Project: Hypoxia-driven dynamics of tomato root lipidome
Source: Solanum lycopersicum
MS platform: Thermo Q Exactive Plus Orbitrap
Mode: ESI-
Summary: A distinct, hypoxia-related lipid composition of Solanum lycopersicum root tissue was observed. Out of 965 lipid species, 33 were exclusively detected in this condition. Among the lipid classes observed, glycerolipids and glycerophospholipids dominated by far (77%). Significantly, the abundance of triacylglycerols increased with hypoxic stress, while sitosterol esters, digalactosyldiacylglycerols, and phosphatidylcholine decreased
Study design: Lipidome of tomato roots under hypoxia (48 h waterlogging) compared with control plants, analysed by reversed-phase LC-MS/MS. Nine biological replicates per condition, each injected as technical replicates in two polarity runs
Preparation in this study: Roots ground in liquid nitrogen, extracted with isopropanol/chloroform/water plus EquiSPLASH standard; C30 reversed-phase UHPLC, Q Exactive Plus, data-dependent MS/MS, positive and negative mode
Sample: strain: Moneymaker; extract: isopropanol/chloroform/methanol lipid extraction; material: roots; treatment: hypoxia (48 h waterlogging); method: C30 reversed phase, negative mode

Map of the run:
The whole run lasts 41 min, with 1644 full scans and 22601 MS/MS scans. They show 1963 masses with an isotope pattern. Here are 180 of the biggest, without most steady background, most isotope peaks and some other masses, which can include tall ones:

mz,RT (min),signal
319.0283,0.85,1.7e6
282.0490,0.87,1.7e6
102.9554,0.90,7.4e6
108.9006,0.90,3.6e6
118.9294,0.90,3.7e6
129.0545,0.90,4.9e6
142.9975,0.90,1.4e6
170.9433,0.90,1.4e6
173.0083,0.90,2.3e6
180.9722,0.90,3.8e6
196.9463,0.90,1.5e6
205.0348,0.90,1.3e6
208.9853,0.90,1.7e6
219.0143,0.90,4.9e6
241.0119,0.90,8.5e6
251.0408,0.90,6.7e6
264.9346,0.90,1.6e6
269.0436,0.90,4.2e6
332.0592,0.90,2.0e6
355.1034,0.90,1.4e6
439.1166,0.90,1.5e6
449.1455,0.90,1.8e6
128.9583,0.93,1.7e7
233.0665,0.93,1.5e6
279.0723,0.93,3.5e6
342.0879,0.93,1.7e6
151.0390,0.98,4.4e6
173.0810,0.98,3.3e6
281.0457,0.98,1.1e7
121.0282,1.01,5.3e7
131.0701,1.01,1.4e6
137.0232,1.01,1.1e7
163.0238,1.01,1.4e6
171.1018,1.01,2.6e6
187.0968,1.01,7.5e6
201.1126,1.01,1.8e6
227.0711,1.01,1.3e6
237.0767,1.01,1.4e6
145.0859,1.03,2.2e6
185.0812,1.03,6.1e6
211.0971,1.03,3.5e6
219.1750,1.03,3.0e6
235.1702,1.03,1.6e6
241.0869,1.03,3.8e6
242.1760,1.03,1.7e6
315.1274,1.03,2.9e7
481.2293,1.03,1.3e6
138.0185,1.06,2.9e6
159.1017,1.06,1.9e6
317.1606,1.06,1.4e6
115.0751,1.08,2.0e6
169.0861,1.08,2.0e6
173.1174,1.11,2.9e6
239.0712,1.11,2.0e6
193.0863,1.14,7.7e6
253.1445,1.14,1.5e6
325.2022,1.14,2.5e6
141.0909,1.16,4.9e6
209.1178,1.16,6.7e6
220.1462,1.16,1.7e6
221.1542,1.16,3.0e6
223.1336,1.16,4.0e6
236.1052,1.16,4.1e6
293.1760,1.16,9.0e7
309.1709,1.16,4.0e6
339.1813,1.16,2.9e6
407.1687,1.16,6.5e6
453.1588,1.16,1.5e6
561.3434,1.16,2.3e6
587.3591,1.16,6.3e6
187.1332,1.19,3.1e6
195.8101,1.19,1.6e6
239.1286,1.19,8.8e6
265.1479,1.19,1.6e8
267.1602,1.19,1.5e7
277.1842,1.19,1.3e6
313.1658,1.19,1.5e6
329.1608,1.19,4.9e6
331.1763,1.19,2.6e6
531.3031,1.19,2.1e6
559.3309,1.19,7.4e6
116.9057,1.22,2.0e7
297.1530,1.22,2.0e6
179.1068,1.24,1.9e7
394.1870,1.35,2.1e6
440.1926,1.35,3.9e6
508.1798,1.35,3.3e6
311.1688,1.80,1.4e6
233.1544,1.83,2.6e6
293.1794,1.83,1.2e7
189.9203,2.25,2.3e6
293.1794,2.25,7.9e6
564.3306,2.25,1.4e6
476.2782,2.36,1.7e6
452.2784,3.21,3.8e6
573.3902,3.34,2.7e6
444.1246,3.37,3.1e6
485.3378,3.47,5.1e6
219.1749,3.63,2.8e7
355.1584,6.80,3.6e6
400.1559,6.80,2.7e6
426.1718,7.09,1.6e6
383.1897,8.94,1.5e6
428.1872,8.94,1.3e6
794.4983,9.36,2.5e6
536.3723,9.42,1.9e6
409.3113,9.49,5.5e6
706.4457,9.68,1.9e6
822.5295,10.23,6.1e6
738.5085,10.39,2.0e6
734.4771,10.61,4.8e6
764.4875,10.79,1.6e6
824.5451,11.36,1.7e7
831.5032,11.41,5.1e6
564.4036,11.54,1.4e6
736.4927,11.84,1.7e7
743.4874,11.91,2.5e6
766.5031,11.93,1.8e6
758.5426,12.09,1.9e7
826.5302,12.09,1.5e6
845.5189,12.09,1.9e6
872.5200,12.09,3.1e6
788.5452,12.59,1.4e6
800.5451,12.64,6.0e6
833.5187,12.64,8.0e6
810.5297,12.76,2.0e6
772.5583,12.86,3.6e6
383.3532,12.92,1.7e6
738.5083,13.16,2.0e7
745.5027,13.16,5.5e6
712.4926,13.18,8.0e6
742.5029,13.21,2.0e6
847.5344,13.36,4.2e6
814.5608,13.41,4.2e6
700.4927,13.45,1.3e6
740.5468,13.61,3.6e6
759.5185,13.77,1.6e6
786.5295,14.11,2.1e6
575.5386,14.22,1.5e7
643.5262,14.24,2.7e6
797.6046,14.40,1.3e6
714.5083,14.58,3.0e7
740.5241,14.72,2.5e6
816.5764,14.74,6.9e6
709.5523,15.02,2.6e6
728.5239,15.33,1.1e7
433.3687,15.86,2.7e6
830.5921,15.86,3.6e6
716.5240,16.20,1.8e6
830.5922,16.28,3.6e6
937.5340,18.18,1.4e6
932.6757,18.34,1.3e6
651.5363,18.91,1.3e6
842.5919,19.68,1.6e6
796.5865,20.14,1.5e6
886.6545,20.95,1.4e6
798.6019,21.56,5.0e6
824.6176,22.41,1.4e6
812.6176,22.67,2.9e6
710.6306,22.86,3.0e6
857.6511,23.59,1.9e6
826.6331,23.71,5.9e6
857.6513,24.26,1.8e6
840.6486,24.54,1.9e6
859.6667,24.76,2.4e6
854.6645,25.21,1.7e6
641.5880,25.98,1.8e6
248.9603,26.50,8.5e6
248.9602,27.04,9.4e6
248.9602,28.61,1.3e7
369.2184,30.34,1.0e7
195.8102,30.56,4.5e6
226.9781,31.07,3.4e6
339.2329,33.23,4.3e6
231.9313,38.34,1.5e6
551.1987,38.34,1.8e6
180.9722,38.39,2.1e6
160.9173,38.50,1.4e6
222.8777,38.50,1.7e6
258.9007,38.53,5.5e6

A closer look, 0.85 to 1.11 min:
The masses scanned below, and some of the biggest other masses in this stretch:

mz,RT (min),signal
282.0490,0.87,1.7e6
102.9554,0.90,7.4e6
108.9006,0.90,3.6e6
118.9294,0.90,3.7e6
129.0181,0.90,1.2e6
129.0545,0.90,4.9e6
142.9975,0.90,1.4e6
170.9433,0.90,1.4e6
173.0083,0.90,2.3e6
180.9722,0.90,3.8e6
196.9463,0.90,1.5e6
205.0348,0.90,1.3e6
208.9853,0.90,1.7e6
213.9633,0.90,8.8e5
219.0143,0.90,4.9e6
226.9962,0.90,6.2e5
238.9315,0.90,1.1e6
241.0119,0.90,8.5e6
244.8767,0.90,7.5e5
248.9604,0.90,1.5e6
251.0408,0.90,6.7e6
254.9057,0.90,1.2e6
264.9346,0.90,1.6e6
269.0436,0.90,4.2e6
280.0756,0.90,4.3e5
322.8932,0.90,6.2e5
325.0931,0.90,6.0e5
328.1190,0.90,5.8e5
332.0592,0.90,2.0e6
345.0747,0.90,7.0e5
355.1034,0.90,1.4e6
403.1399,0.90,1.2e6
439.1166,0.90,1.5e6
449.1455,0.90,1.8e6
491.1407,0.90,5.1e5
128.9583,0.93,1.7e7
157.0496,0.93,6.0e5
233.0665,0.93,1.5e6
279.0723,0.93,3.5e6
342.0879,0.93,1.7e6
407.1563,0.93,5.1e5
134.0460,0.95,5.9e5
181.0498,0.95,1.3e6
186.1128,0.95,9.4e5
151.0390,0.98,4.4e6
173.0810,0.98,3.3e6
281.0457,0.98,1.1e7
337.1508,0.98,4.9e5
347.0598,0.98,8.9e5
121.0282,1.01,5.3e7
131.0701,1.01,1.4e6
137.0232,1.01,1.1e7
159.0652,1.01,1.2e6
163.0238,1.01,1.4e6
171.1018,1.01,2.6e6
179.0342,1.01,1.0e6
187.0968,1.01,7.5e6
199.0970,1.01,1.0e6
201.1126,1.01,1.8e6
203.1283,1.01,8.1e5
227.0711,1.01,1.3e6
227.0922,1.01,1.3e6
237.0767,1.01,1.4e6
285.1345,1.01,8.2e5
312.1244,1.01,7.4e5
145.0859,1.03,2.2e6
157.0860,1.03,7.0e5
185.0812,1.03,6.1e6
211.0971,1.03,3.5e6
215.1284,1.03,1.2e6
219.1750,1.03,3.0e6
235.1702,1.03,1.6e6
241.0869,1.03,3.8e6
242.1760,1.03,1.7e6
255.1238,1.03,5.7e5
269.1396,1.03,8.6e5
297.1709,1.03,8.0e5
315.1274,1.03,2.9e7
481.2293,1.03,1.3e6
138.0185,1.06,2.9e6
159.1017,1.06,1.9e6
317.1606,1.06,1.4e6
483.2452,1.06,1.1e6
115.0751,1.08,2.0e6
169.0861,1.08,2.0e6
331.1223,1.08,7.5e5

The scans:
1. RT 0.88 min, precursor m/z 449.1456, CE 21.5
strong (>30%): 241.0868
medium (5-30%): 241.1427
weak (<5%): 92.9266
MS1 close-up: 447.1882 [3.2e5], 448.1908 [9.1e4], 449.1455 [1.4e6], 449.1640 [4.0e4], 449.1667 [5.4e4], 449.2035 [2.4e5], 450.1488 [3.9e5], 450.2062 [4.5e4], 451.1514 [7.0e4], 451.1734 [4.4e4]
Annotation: Ion formula C22H25O10-; adduct and structure open. Estimated probability 0.95.
Annotated peaks:
241.0868 = C15H13O3-

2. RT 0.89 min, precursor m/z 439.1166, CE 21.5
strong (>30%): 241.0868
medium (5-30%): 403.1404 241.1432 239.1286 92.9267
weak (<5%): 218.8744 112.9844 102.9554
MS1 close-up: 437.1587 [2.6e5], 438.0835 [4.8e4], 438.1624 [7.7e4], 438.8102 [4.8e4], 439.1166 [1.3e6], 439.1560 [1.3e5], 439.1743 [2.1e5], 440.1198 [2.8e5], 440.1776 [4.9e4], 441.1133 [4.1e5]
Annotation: Elutes with scan 1, and together they fit one molecule, C21H24O8, as [M+HCOO]- there and [M+Cl]- here. That would make the ion C21H24ClO8-.
Annotated peaks:
403.1404 = C21H23O8- loss of HCl
241.0868 = C15H13O3-
239.1286 = C13H19O4-

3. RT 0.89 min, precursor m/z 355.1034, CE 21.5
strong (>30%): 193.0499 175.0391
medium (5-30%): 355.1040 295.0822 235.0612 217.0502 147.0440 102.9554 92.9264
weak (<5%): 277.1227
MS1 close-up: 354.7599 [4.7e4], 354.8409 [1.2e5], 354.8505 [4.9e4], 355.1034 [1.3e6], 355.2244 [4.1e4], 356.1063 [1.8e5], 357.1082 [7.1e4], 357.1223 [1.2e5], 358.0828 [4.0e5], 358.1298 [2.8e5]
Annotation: [M+HCOO]- of C15H18O7; probably 1-O-trans-cinnamoyl-beta-D-glucopyranose, O=C(C=Cc1ccccc1)OC1OC(CO)C(O)C(O)C1O or a near isomer. Estimated probability 0.77. Class: Cinnamic acids and derivatives. This scan alone may not settle the call.
Ranked candidates for C15H18O7 [M+HCOO]-:
1-O-trans-cinnamoyl-beta-D-glucopyranose, O=C(C=Cc1ccccc1)OC1OC(CO)C(O)C(O)C1O, p=40%
O=C(C=Cc1ccccc1)OCC(=O)C(O)C(O)C(O)CO, p=3%
other, p=57%
Annotated peaks:
355.1040 = precursor
295.0822 = C14H15O7- loss of C2H4O2
235.0612 = C12H11O5-
217.0502 = C12H9O4-
193.0499 = C10H9O4-
175.0391 = C10H7O3-

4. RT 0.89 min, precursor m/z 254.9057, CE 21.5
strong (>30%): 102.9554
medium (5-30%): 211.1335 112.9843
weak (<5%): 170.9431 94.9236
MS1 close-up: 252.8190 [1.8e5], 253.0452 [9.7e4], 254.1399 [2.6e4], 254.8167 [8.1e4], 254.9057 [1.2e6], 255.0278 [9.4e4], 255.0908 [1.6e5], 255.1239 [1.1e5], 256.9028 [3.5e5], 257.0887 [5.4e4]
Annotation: Likely inorganic or metal-containing ion. Estimated probability 0.80.

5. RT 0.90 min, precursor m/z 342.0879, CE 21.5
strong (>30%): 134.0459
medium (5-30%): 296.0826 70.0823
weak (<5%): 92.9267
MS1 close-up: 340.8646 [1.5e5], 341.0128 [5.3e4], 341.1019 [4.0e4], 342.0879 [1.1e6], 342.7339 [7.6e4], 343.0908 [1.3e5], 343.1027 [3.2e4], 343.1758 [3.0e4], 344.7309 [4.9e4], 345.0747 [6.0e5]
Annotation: Ion formula C12H16N5O5S-; adduct and structure open. Estimated probability 1.00. Class: 5'-deoxyribonucleosides.
Annotated peaks:
296.0826 = C11H14N5O3S- loss of CH2O2
134.0459 = C4H8NO4-

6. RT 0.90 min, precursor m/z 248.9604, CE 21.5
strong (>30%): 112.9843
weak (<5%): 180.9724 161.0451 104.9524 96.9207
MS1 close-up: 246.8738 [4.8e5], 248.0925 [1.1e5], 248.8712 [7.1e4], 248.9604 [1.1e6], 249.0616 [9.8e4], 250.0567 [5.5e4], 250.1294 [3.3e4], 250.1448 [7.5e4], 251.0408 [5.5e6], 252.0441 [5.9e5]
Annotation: Likely inorganic or metal-containing ion. Estimated probability 0.65.

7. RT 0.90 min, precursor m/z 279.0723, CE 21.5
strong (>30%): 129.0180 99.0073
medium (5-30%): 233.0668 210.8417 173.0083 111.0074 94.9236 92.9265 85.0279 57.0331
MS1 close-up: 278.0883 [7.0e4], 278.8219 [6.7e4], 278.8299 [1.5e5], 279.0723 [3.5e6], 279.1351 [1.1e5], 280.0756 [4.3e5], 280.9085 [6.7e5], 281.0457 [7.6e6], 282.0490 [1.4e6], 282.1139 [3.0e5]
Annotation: Ion formula C10H15O9-; adduct and structure open.

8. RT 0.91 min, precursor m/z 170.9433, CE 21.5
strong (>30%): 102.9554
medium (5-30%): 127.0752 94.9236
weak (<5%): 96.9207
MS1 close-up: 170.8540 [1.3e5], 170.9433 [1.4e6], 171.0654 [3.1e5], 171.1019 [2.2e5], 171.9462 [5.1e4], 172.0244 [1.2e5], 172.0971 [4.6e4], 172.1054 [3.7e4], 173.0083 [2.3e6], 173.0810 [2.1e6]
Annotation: Likely inorganic or metal-containing ion. Estimated probability 0.80.

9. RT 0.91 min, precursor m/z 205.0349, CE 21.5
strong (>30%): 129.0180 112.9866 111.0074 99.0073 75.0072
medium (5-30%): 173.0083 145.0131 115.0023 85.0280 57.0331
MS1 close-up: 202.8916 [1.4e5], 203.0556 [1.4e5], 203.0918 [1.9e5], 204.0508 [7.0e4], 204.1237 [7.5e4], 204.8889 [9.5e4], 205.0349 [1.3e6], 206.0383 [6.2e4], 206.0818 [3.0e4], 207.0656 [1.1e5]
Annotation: Tentative composition C7H9O7-. This ion alone may not settle the call.

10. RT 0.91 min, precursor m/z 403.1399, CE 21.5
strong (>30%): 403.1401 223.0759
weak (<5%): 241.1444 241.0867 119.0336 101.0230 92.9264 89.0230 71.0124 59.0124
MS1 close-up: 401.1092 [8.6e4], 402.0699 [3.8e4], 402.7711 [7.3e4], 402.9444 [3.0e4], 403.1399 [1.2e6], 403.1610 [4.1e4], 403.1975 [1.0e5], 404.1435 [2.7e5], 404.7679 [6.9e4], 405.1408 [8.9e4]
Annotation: Elutes with scan 2, and the two masses fit one molecule, C21H24O8, as [M+Cl]- there and [M-H]- here. That would make the ion C21H23O8-.
Annotated peaks:
403.1401 = precursor
241.0867 = C15H13O3-
223.0759 = C15H11O2-

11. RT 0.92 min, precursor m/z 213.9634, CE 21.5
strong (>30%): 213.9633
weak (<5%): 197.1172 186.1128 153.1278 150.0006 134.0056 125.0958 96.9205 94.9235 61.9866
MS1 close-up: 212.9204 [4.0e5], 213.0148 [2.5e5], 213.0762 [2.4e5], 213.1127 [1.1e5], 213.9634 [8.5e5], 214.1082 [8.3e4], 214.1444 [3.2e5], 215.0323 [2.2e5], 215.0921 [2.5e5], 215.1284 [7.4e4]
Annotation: Ion formula C7H4NO3S2-; adduct and structure open. This scan alone may not settle the call.

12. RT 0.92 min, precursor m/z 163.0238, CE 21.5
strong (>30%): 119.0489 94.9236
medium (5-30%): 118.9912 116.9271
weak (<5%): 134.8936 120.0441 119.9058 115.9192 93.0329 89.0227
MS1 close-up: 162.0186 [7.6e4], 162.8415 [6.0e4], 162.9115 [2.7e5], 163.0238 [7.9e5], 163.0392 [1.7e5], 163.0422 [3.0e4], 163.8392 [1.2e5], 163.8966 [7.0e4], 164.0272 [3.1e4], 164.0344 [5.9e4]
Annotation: Likely inorganic or metal-containing ion. This scan alone may not settle the call. Estimated probability 0.78.

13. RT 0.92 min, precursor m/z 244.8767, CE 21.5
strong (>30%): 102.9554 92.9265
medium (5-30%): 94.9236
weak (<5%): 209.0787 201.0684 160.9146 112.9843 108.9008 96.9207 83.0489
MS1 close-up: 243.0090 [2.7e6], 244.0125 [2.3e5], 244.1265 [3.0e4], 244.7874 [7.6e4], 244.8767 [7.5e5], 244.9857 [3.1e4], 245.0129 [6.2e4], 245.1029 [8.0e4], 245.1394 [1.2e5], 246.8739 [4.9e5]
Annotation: Likely inorganic or metal-containing ion. Estimated probability 0.80.

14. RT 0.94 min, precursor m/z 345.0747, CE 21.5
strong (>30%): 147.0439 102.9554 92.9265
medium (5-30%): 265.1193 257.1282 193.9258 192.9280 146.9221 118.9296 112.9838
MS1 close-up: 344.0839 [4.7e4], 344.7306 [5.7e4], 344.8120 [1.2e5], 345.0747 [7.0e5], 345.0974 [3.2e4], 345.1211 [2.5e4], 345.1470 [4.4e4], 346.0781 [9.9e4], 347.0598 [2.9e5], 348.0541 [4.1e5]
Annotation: Comes out with scan 3, and the two masses fit one molecule, C15H18O7, as [M+HCOO]- there and [M+Cl]- here. From this scan alone: Likely inorganic or metal-containing ion. Estimated probability 0.80.

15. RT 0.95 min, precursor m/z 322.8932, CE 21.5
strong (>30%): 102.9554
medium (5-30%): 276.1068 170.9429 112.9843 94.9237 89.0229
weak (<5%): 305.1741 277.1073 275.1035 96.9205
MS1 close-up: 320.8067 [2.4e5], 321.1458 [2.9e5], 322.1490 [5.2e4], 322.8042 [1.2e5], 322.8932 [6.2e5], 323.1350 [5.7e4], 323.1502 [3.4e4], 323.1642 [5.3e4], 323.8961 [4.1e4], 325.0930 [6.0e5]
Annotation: Likely inorganic or metal-containing ion. Estimated probability 0.80.

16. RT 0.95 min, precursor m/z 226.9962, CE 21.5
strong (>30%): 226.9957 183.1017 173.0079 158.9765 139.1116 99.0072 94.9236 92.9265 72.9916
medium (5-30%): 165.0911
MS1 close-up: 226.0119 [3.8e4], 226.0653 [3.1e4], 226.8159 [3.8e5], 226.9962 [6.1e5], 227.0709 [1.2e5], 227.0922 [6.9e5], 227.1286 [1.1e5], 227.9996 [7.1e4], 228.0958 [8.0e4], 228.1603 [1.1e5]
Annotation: Tentative composition C6H8ClO7-. This ion alone may not settle the call. The spectrum may be mixed.

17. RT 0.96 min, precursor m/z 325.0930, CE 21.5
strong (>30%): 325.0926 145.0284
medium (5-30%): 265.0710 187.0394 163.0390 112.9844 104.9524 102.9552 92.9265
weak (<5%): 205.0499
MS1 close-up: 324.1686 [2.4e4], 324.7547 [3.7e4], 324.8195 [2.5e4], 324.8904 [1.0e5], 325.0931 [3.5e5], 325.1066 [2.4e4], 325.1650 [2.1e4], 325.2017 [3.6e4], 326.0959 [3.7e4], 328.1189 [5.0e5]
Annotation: Ion formula C15H17O8-; adduct and structure open.

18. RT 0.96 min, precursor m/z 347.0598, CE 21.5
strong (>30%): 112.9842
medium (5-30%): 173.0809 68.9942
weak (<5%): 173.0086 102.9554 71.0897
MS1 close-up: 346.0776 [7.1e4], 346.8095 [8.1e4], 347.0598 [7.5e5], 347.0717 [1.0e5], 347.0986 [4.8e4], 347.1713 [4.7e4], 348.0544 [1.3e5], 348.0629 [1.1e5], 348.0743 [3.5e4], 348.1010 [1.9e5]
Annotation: Appears at about the same time as scan 7, and together they fit one molecule, C9H14O7, as [M+HCOO]- there and [M+HCOO+HCOONa]- here. Without that clue: Tentative composition C11H14F3O9-. This ion alone may not settle the call.

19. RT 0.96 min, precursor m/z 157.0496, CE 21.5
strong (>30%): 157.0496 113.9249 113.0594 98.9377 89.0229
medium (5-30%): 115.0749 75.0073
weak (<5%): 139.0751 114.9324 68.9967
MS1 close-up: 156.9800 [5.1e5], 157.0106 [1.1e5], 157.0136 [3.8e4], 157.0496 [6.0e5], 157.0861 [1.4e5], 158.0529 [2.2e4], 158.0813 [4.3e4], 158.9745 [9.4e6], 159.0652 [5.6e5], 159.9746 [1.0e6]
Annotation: Likely inorganic or metal-containing ion. This scan alone may not settle the call. Estimated probability 0.78. The spectrum may be mixed.

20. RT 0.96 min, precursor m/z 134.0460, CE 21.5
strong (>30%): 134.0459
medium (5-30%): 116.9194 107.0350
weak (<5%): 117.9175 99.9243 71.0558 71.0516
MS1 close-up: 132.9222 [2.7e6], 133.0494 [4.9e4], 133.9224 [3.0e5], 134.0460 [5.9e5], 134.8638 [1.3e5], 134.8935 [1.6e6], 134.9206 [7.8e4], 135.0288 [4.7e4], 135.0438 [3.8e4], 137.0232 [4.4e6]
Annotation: Appears at about the same time as scan 5, whose fragments include this mass, so it may be a piece broken off in the ion source. From this scan alone: Tentative composition C4H8NO4-. This scan alone may not settle the call.

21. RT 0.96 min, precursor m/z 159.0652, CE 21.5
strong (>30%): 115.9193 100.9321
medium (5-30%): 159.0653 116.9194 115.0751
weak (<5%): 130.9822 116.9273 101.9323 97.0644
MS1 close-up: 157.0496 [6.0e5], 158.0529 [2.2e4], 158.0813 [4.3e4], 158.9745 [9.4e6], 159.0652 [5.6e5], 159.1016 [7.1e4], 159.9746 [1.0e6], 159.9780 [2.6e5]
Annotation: Likely inorganic or metal-containing ion. Estimated probability 0.80. The spectrum may be mixed.

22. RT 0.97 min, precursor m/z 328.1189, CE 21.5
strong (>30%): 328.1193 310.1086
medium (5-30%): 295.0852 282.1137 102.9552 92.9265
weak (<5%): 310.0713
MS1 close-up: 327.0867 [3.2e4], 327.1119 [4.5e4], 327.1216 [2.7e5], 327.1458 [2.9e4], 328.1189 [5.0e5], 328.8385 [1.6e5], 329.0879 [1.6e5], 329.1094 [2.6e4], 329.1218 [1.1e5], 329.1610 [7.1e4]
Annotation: [M-H]- of N-trans-Feruloyloctopamine (C18H19NO5); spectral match. N(CC(O)c1ccc(O)cc1)C(=O)C=Cc1ccc(O)c(OC)c1. (Cinnamic acids and derivatives).
Annotated peaks:
328.1193 = precursor
310.1086 = C18H16NO4- loss of H2O

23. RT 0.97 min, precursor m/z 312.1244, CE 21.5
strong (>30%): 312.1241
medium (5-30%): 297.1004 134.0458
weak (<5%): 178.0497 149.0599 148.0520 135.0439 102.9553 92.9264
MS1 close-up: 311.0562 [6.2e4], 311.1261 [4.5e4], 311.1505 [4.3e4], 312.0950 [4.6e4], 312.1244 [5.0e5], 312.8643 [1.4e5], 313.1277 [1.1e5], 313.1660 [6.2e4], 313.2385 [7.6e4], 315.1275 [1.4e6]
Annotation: [M-H]- of C18H19NO4; probably feruloyltyramine, COc1cc(C=CC(=O)NCCc2ccc(O)cc2)ccc1O or a near isomer. Estimated probability 0.83.
Ranked candidates for C18H19NO4 [M-H]-:
feruloyltyramine, COc1cc(C=CC(=O)NCCc2ccc(O)cc2)ccc1O, p=49%
COc1ccc(C=CC(=O)NCCc2ccc(O)cc2)cc1O, p=5%
N-Caffeoyl O-methyltyramine, COc1ccc(CCNC(=O)C=Cc2ccc(O)c(O)c2)cc1, p=4%
other, p=42%
Annotated peaks:
312.1241 = precursor
297.1004 = C17H15NO4-•
149.0599 = C9H9O2-
134.0458 = C4H8NO4-

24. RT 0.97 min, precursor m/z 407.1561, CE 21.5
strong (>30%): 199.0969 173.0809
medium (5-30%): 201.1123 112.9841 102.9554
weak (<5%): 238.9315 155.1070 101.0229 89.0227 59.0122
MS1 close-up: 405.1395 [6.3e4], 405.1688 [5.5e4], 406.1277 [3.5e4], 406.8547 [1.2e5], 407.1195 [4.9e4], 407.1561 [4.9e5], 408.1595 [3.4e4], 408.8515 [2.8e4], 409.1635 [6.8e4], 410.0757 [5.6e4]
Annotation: Likely formula C16H26O9 ([M+HCOO]-, ion C17H27O11-). Estimated probability 0.97.
Annotated peaks:
201.1123 = C10H17O4-
199.0969 = C10H15O4-
173.0809 = C8H13O4-
155.1070 = C9H15O2-

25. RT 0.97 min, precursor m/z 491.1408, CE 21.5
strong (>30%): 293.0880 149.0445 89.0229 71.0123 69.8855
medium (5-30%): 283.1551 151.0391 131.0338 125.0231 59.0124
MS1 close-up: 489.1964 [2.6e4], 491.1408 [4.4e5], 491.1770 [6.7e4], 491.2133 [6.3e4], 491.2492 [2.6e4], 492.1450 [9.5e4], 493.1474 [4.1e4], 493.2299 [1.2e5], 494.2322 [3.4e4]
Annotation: [M+HCOO]- of C19H26O12; probably Gaultherin, COC(=O)c1ccccc1OC1OC(COC2OCC(O)C(O)C2O)C(O)C(O)C1O or a near isomer.

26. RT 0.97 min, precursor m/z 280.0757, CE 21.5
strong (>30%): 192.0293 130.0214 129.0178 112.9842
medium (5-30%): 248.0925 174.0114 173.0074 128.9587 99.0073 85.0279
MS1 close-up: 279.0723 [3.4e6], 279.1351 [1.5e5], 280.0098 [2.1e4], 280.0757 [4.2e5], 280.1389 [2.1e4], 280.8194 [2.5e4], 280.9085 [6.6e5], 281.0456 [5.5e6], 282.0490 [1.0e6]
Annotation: Tentative composition C10H15O9-. What was isolated is the M+1 isotope of that ion.

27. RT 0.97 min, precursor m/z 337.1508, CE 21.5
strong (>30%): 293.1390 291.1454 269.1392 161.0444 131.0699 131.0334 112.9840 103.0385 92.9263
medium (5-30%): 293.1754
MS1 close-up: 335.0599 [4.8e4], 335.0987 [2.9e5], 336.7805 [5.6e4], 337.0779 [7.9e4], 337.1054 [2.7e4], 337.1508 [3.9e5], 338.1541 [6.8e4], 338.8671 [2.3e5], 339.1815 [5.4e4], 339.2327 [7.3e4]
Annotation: Tentative composition C14H25O9-. This scan alone may not settle the call.

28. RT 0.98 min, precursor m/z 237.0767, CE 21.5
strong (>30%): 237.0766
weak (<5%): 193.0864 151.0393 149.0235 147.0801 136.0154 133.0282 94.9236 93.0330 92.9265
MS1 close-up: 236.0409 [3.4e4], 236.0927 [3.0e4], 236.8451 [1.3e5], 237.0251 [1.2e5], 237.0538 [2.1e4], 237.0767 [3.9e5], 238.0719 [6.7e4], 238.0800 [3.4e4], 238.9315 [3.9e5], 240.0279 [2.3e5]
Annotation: Mass differences fit CO2 to 193.0864.

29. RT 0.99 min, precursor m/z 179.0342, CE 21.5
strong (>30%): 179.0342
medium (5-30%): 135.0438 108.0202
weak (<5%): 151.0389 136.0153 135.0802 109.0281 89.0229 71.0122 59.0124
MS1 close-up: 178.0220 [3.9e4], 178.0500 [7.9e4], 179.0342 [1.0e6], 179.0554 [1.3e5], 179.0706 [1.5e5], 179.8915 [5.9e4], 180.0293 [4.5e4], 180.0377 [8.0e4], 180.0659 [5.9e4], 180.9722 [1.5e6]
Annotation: Likely formula C9H8O4 ([M-H]-, ion C9H7O4-).

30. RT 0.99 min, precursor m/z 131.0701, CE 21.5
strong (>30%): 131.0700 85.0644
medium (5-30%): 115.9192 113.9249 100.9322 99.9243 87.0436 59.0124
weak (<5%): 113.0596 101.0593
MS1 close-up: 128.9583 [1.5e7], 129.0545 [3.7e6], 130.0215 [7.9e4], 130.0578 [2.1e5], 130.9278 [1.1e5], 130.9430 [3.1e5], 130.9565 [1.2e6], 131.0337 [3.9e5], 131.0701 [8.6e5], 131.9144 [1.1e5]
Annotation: Mass differences fit CH2O2 to 85.0644. The spectrum may be mixed.

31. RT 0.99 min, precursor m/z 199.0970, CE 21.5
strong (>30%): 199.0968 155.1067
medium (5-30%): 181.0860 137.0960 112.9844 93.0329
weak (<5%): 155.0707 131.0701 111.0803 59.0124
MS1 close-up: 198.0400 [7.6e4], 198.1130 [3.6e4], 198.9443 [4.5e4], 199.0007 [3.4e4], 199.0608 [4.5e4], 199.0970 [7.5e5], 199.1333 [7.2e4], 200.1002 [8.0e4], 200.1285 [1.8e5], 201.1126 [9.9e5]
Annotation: Tentative composition C10H15O4-. This scan alone may not settle the call.

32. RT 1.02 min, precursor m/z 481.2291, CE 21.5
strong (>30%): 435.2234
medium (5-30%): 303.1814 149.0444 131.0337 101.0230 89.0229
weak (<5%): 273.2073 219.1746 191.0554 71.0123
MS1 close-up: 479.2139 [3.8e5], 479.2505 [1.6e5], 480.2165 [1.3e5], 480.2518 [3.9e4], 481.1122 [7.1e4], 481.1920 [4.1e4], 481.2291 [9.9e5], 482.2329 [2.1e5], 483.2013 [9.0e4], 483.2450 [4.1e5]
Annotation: Ion formula C21H37O12-; adduct and structure open. Estimated probability 1.00. Class: Fatty Acyls.
Annotated peaks:
435.2234 = C20H35O10- loss of CH2O2
303.1814 = C15H27O6-

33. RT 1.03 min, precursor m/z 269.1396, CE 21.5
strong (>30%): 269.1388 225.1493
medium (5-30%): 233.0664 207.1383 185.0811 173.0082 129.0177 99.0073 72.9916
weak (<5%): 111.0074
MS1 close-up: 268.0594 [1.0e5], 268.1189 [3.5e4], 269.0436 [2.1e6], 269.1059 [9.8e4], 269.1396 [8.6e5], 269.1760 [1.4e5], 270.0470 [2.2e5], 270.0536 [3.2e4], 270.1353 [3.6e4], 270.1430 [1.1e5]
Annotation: Ion formula C14H21O5-; adduct and structure open. Estimated probability 0.92.
Annotated peaks:
269.1388 = precursor
225.1493 = C13H21O3- loss of CO2
207.1383 = C13H19O2- loss of CH2O3
185.0811 = C9H13O4- loss of C5H8O

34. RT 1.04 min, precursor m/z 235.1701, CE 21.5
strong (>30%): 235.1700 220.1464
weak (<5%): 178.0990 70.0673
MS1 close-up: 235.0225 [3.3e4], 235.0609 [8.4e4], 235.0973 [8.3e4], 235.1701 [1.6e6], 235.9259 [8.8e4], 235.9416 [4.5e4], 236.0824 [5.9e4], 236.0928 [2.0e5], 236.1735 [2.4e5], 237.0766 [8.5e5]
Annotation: Likely formula C15H24O2 ([M-H]-, ion C15H23O2-). Estimated probability 0.99.
Ranked candidates for C15H24O2 [M-H]-:
2,6-di-tert-butyl-4-methoxyphenol, COc1cc(C(C)(C)C)c(O)c(C(C)(C)C)c1, p=22%
2,3-dibutyl-4-methoxyphenol, CCCCc1c(O)ccc(OC)c1CCCC, p=12%
2,5-dibutyl-4-methoxyphenol, CCCCc1cc(OC)c(CCCC)cc1O, p=9%
2,5-Di-tert-butyl-4-methoxyphenol, COc1cc(C(C)(C)C)c(O)cc1C(C)(C)C, p=9%
other, p=48%
Annotated peaks:
235.1700 = precursor
220.1464 = C14H20O2-•

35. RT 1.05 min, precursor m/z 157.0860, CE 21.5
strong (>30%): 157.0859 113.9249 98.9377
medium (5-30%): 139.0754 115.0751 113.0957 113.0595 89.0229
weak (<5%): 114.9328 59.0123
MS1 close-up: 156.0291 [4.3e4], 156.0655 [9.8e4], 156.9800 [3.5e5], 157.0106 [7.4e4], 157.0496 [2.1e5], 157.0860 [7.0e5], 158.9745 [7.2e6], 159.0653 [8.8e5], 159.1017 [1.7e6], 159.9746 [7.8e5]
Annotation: Likely inorganic or metal-containing ion. Estimated probability 0.80.

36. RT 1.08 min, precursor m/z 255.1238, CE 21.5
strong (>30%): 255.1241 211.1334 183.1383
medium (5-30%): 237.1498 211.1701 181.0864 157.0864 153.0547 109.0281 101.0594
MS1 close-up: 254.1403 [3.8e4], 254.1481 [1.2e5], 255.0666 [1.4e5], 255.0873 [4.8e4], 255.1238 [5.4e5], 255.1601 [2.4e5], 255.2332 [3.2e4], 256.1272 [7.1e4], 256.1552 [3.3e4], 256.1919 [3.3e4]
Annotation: Ion formula C13H19O5-; adduct and structure open. Estimated probability 0.97.
Annotated peaks:
255.1241 = precursor
211.1334 = C12H19O3- loss of CO2
183.1383 = C11H19O2- loss of C2O3
181.0864 = C10H13O3- loss of C3H6O2
157.0864 = C8H13O3- loss of C5H6O2

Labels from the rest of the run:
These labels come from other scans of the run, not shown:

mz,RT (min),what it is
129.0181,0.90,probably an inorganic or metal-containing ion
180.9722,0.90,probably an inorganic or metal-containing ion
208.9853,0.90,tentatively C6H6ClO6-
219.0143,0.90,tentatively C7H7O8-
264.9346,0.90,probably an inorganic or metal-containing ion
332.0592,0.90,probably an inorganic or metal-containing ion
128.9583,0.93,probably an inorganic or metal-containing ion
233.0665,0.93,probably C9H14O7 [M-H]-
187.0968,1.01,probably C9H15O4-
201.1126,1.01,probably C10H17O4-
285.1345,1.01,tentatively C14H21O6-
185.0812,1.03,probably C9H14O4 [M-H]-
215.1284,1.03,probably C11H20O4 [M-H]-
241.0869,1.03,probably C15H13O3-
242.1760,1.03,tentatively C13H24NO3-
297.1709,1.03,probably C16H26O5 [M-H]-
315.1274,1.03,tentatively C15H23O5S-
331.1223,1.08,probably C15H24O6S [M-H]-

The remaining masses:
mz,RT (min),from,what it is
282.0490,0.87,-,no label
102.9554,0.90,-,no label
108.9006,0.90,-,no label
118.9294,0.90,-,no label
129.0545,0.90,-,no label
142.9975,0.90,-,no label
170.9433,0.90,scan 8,probably an inorganic or metal-containing ion
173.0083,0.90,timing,probably an in-source fragment of the molecule that gives 205.0348 (tentatively C7H10O7)
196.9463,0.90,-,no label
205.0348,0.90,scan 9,"tentatively C7H9O7-, which with 251.0408, 241.0119 and 173.0083 fits [M-H]- of C7H10O7"
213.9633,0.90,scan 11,probably C7H4NO3S2-
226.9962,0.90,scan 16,tentatively C6H8ClO7- (the spectrum may be mixed)
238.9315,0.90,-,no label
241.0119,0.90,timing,probably [M+Cl]- of the molecule that gives 205.0348 (tentatively C7H10O7)
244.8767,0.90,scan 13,probably an inorganic or metal-containing ion
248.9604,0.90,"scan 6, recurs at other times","probably an inorganic or metal-containing ion (perhaps background, or a peak's tail)"
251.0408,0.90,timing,probably [M+HCOO]- of the molecule that gives 205.0348 (tentatively C7H10O7)
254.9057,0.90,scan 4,probably an inorganic or metal-containing ion
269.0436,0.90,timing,probably [M+Cl]- of the molecule that gives 233.0665 (C9H14O7)
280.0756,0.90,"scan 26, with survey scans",probably an isotope peak of 279.0723
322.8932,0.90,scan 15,probably an inorganic or metal-containing ion
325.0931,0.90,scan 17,probably C15H17O8-
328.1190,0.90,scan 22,"putatively N-trans-Feruloyloctopamine, C18H19NO5 [M-H]-"
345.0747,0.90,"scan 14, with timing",probably [M+Cl]- of the molecule that gives 355.1034 (likely 1-O-trans-cinnamoyl-beta-D-glucopyranose or an isomer)
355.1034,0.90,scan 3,"likely 1-O-trans-cinnamoyl-beta-D-glucopyranose or an isomer, C15H18O7 [M+HCOO]-"
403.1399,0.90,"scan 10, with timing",probably [M-H]- of the molecule that gives 439.1166 (C21H24O8)
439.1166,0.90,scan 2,probably C21H24O8 [M+Cl]-
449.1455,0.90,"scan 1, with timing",probably [M+HCOO]- of the molecule that gives 439.1166 (C21H24O8)
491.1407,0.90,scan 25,"likely Gaultherin or an isomer, C19H26O12 [M+HCOO]-"
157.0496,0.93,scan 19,probably an inorganic or metal-containing ion
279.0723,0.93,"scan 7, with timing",probably [M+HCOO]- of the molecule that gives 233.0665 (C9H14O7)
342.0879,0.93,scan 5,C12H16N5O5S-
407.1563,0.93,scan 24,probably C16H26O9 [M+HCOO]-
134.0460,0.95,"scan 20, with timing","C4H8NO4-, probably an in-source fragment of the molecule that gives 342.0879 (C12H16N5O5S-)"
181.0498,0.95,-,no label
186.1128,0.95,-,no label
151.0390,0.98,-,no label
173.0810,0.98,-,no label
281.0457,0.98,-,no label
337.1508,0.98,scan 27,tentatively C14H25O9-
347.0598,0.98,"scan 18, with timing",probably [M+CF3COO]- of the molecule that gives 233.0665 (C9H14O7)
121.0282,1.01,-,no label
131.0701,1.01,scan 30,no label
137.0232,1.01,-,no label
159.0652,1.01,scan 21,probably an inorganic or metal-containing ion
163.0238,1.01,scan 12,probably an inorganic or metal-containing ion
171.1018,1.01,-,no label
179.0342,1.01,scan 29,probably C9H8O4 [M-H]-
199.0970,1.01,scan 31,tentatively C10H15O4-
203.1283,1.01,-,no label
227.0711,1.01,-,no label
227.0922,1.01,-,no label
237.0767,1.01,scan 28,no label
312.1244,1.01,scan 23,"likely feruloyltyramine or an isomer, C18H19NO4 [M-H]-"
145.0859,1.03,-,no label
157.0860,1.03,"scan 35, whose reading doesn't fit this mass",no label
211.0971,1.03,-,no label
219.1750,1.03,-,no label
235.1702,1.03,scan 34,probably C15H24O2 [M-H]-
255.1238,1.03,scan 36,C13H19O5-
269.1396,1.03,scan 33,C14H21O5-
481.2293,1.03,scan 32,C21H37O12-
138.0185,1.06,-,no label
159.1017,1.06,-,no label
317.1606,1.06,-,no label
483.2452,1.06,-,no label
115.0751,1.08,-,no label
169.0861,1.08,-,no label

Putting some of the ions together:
- At 0.90 min, 2 masses probably come from one molecule, likely 1-O-trans-cinnamoyl-beta-D-glucopyranose or an isomer (C15H18O7): 355.1034 [M+HCOO]- and 345.0747 [M+Cl]-.
- At 0.90 min, 3 masses probably come from one molecule, C21H24O8: 439.1166 [M+Cl]-, 403.1399 [M-H]- and 449.1455 [M+HCOO]-.
- At 0.90 min, 4 masses probably come from one molecule, C7H10O7: 205.0348 [M-H]-, 251.0408 [M+HCOO]-, 241.0119 [M+Cl]- and 173.0083 fragment.
- At 0.93 min, 4 masses probably come from one molecule, C9H14O7: 233.0665 [M-H]-, 279.0723 [M+HCOO]-, 269.0436 [M+Cl]- and 347.0598 [M+CF3COO]-.